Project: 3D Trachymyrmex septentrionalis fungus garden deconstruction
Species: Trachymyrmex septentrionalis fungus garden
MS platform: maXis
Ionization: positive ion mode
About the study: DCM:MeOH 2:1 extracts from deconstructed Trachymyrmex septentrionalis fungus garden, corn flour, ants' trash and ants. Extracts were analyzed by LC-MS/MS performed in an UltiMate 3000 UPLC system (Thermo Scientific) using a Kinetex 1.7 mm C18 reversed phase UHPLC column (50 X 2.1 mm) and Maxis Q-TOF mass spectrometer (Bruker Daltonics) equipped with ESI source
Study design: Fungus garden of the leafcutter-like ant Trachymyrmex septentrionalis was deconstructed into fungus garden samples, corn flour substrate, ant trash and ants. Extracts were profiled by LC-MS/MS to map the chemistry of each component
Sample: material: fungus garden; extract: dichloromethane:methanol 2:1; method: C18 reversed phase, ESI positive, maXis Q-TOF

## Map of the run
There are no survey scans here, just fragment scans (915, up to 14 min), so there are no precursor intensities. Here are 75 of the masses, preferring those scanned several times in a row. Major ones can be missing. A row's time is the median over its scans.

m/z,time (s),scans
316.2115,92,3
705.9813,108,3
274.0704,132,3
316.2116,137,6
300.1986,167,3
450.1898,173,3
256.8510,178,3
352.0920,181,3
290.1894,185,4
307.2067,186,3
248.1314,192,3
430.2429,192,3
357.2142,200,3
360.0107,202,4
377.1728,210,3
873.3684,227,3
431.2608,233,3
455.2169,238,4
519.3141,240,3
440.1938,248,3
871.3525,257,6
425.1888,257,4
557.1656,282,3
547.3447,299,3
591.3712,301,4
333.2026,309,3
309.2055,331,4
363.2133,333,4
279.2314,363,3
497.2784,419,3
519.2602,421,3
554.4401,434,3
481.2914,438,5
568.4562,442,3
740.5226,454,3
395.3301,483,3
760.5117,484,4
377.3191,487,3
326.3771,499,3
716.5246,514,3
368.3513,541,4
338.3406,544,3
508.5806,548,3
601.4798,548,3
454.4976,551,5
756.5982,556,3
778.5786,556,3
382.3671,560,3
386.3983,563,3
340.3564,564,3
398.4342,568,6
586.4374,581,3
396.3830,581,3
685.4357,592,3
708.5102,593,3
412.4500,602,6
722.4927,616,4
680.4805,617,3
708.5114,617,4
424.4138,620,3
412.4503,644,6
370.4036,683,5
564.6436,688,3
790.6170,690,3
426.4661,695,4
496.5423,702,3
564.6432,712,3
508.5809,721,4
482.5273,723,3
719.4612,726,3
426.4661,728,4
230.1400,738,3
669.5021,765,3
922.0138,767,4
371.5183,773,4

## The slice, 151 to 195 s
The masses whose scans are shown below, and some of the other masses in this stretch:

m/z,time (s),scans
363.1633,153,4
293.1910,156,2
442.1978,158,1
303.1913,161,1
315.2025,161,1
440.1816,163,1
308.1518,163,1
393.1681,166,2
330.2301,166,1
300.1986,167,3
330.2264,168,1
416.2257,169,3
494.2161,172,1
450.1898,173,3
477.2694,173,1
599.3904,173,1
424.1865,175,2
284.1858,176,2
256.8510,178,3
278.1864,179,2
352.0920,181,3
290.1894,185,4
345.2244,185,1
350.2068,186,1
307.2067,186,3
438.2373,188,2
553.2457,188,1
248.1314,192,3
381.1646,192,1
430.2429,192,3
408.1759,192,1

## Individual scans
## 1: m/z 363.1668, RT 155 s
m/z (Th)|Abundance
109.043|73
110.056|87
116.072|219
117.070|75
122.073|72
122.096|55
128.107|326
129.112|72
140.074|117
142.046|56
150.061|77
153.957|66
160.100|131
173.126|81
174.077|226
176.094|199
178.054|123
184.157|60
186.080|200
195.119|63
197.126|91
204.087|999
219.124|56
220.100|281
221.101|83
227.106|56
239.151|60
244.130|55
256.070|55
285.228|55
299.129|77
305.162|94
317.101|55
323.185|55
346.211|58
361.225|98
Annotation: By mass alone: 117.070 C9H9+, 116.072 C5H10NO2+. No confident formula. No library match.

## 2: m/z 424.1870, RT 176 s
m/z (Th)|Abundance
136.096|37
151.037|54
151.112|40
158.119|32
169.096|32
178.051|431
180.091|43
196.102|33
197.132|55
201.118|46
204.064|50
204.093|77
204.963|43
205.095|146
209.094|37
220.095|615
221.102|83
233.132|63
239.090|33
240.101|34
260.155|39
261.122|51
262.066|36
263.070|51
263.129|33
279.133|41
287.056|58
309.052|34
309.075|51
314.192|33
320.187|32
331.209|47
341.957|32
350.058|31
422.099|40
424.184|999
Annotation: By mass alone: 158.119 C8H16NO2+, 136.096 C5H14NO3+. No confident formula. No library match.

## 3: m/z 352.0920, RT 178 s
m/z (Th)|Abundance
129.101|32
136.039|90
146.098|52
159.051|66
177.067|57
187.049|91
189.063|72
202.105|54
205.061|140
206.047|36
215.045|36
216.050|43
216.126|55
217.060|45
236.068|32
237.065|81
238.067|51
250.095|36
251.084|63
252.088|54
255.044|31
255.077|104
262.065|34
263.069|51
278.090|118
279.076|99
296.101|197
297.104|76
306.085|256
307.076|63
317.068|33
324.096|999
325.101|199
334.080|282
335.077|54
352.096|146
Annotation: Ion formula probably C18H14N3O5+. This scan alone may not settle the call.

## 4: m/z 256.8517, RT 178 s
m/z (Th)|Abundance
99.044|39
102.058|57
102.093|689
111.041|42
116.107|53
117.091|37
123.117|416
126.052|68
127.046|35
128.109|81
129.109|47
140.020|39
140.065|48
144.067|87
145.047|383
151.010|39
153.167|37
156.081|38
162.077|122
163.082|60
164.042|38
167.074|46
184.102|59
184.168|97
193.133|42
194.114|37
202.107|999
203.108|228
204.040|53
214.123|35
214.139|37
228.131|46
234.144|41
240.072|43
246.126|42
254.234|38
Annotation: No confident formula. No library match.

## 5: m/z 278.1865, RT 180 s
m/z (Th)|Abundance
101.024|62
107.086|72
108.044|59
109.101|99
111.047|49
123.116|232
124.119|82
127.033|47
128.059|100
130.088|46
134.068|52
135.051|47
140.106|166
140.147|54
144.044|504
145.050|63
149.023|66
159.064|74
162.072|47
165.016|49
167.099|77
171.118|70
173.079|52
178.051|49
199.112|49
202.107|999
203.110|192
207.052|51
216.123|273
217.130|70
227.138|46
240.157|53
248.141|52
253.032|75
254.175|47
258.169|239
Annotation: By mass alone: 171.118 C13H15+, 109.101 C8H13+, 107.086 C8H11+. No confident formula. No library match.

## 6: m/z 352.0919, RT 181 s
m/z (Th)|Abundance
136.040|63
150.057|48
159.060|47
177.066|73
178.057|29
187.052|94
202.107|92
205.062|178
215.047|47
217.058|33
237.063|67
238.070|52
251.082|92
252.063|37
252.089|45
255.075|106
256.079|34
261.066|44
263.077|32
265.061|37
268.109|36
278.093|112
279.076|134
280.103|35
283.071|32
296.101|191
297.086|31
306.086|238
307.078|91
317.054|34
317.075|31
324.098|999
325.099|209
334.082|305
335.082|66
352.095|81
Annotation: Ion C18H14N3O5+, likely [M+H]+ of C18H13N3O5; structure open.
Annotated peaks:
- 136.040 C7H6NO2+
- 177.066 C9H9N2O2+ (loss of C9H5NO3)
- 187.052 C10H7N2O2+ (loss of C8H7NO3)
- 205.062 C10H9N2O3+ (loss of C8H5NO2)
- 215.047 C11H7N2O3+ (loss of C7H7NO2)
- 251.082 C15H11N2O2+ (loss of C3H3NO3)
- 261.066 C16H9N2O2+ (loss of C2H5NO3)
- 278.093 C16H12N3O2+ (loss of C2H2O3)
- 279.076 C16H11N2O3+ (loss of C2H3NO2)
- 306.086 C17H12N3O3+ (loss of CH2O2)
- 324.098 C17H14N3O4+ (loss of CO)
- 334.082 C18H12N3O4+ (loss of H2O)
- 352.095 C18H14N3O5+ (precursor)

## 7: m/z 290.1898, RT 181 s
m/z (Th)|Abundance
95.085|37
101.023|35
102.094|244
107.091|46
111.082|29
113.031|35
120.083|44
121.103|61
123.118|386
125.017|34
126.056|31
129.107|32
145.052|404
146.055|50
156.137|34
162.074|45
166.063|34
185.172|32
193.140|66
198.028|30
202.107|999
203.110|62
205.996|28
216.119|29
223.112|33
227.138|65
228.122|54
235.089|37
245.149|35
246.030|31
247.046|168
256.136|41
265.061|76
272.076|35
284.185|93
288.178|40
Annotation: By mass alone: 123.118 C9H15+, 121.103 C9H13+. No confident formula. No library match.

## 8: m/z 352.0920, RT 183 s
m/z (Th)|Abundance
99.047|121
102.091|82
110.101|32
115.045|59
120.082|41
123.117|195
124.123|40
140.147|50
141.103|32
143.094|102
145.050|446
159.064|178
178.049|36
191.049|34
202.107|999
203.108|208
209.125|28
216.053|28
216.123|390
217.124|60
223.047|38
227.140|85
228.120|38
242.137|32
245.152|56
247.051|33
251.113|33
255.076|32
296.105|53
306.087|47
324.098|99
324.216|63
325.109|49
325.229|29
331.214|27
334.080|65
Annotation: Ion formula probably C18H14N3O5+. This scan alone may not settle the call. Some main peaks are unassigned, so the spectrum may be mixed.

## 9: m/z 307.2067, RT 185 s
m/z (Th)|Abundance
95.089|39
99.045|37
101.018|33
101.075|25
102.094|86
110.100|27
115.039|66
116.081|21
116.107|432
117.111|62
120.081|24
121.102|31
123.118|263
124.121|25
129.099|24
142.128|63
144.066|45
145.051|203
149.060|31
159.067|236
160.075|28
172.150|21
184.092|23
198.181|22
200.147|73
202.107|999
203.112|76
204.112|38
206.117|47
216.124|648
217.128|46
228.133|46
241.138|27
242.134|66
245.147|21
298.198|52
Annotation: By mass alone: 123.118 C9H15+. No confident formula. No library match.

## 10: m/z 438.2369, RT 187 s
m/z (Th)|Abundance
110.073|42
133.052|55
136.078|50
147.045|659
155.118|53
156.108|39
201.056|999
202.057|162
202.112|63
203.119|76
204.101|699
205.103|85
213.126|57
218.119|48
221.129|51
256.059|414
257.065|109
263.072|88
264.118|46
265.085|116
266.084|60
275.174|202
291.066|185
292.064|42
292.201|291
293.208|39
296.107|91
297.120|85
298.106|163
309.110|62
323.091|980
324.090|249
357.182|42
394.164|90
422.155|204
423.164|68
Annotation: Composition C25H32N3O4+; not identified further. This scan alone may not settle the call.

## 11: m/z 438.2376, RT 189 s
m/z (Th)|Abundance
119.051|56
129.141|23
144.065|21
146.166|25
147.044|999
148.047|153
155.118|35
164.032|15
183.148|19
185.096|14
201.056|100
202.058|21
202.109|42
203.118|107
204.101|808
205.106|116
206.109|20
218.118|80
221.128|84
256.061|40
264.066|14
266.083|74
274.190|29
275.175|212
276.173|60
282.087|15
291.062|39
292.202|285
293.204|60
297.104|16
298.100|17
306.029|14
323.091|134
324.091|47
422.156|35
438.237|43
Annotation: [M+H]+ of C25H31N3O4, probably Dicoumaroyl Spermidine, O=C(C=Cc1ccc(O)cc1)NCCCCNCCCNC(=O)C=Cc1ccc(O)cc1.
Annotated peaks:
- 147.044 C9H7O2+ coumaroyl acylium
- 201.056 C12H9O3+
- 202.109 C9H16NO4+
- 203.118 C12H15N2O+
- 218.118 C13H16NO2+ from *CCCCNC(=O)C=Cc1ccc(O)cc1
- 221.128 C12H17N2O2+ from *NCCCNC(=O)C=Cc1ccc(O)cc1
- 266.083 C16H12NO3+ (loss of C9H20N2O)
- 275.175 C16H23N2O2+ (loss of C9H9NO2)
- 292.202 C16H26N3O2+ (loss of C9H6O2)
- 438.237 C25H32N3O4+ (precursor)
Ranked candidates for C25H31N3O4 [M+H]+:
- Dicoumaroyl Spermidine, O=C(C=Cc1ccc(O)cc1)NCCCCNCCCNC(=O)C=Cc1ccc(O)cc1: 0.76
- O=C1CC(c2ccc(O)cc2)NCCCN(C(=O)C=Cc2ccc(O)cc2)CCCCN1: 0.07
- something else: 0.17

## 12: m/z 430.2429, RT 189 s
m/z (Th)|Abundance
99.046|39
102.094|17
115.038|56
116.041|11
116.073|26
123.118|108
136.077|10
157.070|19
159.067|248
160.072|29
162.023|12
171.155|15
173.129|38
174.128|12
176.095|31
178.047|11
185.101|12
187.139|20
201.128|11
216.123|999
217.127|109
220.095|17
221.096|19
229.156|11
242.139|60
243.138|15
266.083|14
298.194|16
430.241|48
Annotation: [M+H]+ of C21H35NO8; best candidate, uncertain: COC(=O)CCC(=O)OCCN1C(C)(C)CC(OC(=O)CCC(=O)OC)CC1(C)C. This scan alone may not settle the call.
Annotated peaks:
- 115.038 C5H7O3+
- 123.118 C9H15+
- 216.123 C10H18NO4+
- 242.139 C12H20NO4+ (loss of C9H16O4)
- 430.241 C21H36NO8+ (precursor)
Ranked candidates for C21H35NO8 [M+H]+:
- COC(=O)CCC(=O)OCCN1C(C)(C)CC(OC(=O)CCC(=O)OC)CC1(C)C: 0.61
- something else: 0.39

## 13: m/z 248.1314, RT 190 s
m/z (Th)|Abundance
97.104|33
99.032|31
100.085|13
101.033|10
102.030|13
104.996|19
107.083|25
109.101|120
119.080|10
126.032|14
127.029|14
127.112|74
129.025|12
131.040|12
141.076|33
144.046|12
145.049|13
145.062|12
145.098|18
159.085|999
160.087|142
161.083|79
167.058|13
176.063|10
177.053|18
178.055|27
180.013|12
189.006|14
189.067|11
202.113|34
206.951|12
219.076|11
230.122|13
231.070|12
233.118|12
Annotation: Ion formula probably C11H22NO3S+. This scan alone may not settle the call.
Annotated peaks:
- 109.101 C8H13+ (loss of C3H9NO3S)
- 127.112 C8H15O+ (loss of C3H7NO2S)
- 159.085 C8H15OS+ (loss of C3H7NO2)

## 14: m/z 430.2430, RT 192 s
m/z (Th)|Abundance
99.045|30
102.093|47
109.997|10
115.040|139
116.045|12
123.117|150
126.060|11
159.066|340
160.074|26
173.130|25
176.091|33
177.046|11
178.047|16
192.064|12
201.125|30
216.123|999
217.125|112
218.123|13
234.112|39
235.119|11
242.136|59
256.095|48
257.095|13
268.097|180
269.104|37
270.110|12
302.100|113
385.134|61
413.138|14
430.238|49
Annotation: [M+H]+ of C21H35NO8; best candidate, uncertain: COC(=O)CCC(=O)OCCN1C(C)(C)CC(OC(=O)CCC(=O)OC)CC1(C)C.
Annotated peaks:
- 102.093 C5H12NO+
- 115.040 C5H7O3+
- 123.117 C9H15+
- 159.066 C7H11O4+
- 216.123 C10H18NO4+
- 302.100 C13H18O8+•
Ranked candidates for C21H35NO8 [M+H]+:
- COC(=O)CCC(=O)OCCN1C(C)(C)CC(OC(=O)CCC(=O)OC)CC1(C)C: 0.67
- something else: 0.33

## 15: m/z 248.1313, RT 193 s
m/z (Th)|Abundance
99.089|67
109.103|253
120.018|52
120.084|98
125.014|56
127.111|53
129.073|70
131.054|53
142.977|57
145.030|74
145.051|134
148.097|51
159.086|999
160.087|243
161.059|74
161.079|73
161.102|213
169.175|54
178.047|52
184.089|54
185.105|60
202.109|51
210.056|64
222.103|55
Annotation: Ion formula probably C11H22NO3S+. This scan alone may not settle the call. Some main peaks are unassigned, so the spectrum may be mixed.

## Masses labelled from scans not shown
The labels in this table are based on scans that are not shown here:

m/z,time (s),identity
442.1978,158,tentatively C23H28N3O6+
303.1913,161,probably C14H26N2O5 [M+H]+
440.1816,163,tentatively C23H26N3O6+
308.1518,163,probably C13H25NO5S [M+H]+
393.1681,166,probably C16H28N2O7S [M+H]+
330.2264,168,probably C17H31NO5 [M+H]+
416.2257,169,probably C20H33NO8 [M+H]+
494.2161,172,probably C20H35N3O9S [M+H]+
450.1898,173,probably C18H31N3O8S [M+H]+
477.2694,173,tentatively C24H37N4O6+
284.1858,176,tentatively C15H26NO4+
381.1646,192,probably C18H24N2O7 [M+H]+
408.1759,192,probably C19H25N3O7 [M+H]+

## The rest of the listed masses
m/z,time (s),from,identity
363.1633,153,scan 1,unknown
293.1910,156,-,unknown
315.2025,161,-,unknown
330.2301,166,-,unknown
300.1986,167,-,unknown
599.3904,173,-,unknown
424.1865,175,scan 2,unknown
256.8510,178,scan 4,unknown
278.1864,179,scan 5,unknown
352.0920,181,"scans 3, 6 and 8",probably C18H13N3O5 [M+H]+
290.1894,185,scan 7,unknown
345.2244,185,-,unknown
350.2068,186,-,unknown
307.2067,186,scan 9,unknown
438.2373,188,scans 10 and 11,"likely Dicoumaroyl Spermidine, C25H31N3O4 [M+H]+"
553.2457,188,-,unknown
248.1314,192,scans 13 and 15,tentatively C11H22NO3S+
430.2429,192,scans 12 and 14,"tentatively COC(=O)CCC(=O)OCCN1C(C)(C)CC(OC(=O)CCC(=O)OC)CC1(C)C, C21H35NO8 [M+H]+, usually a lab contaminant"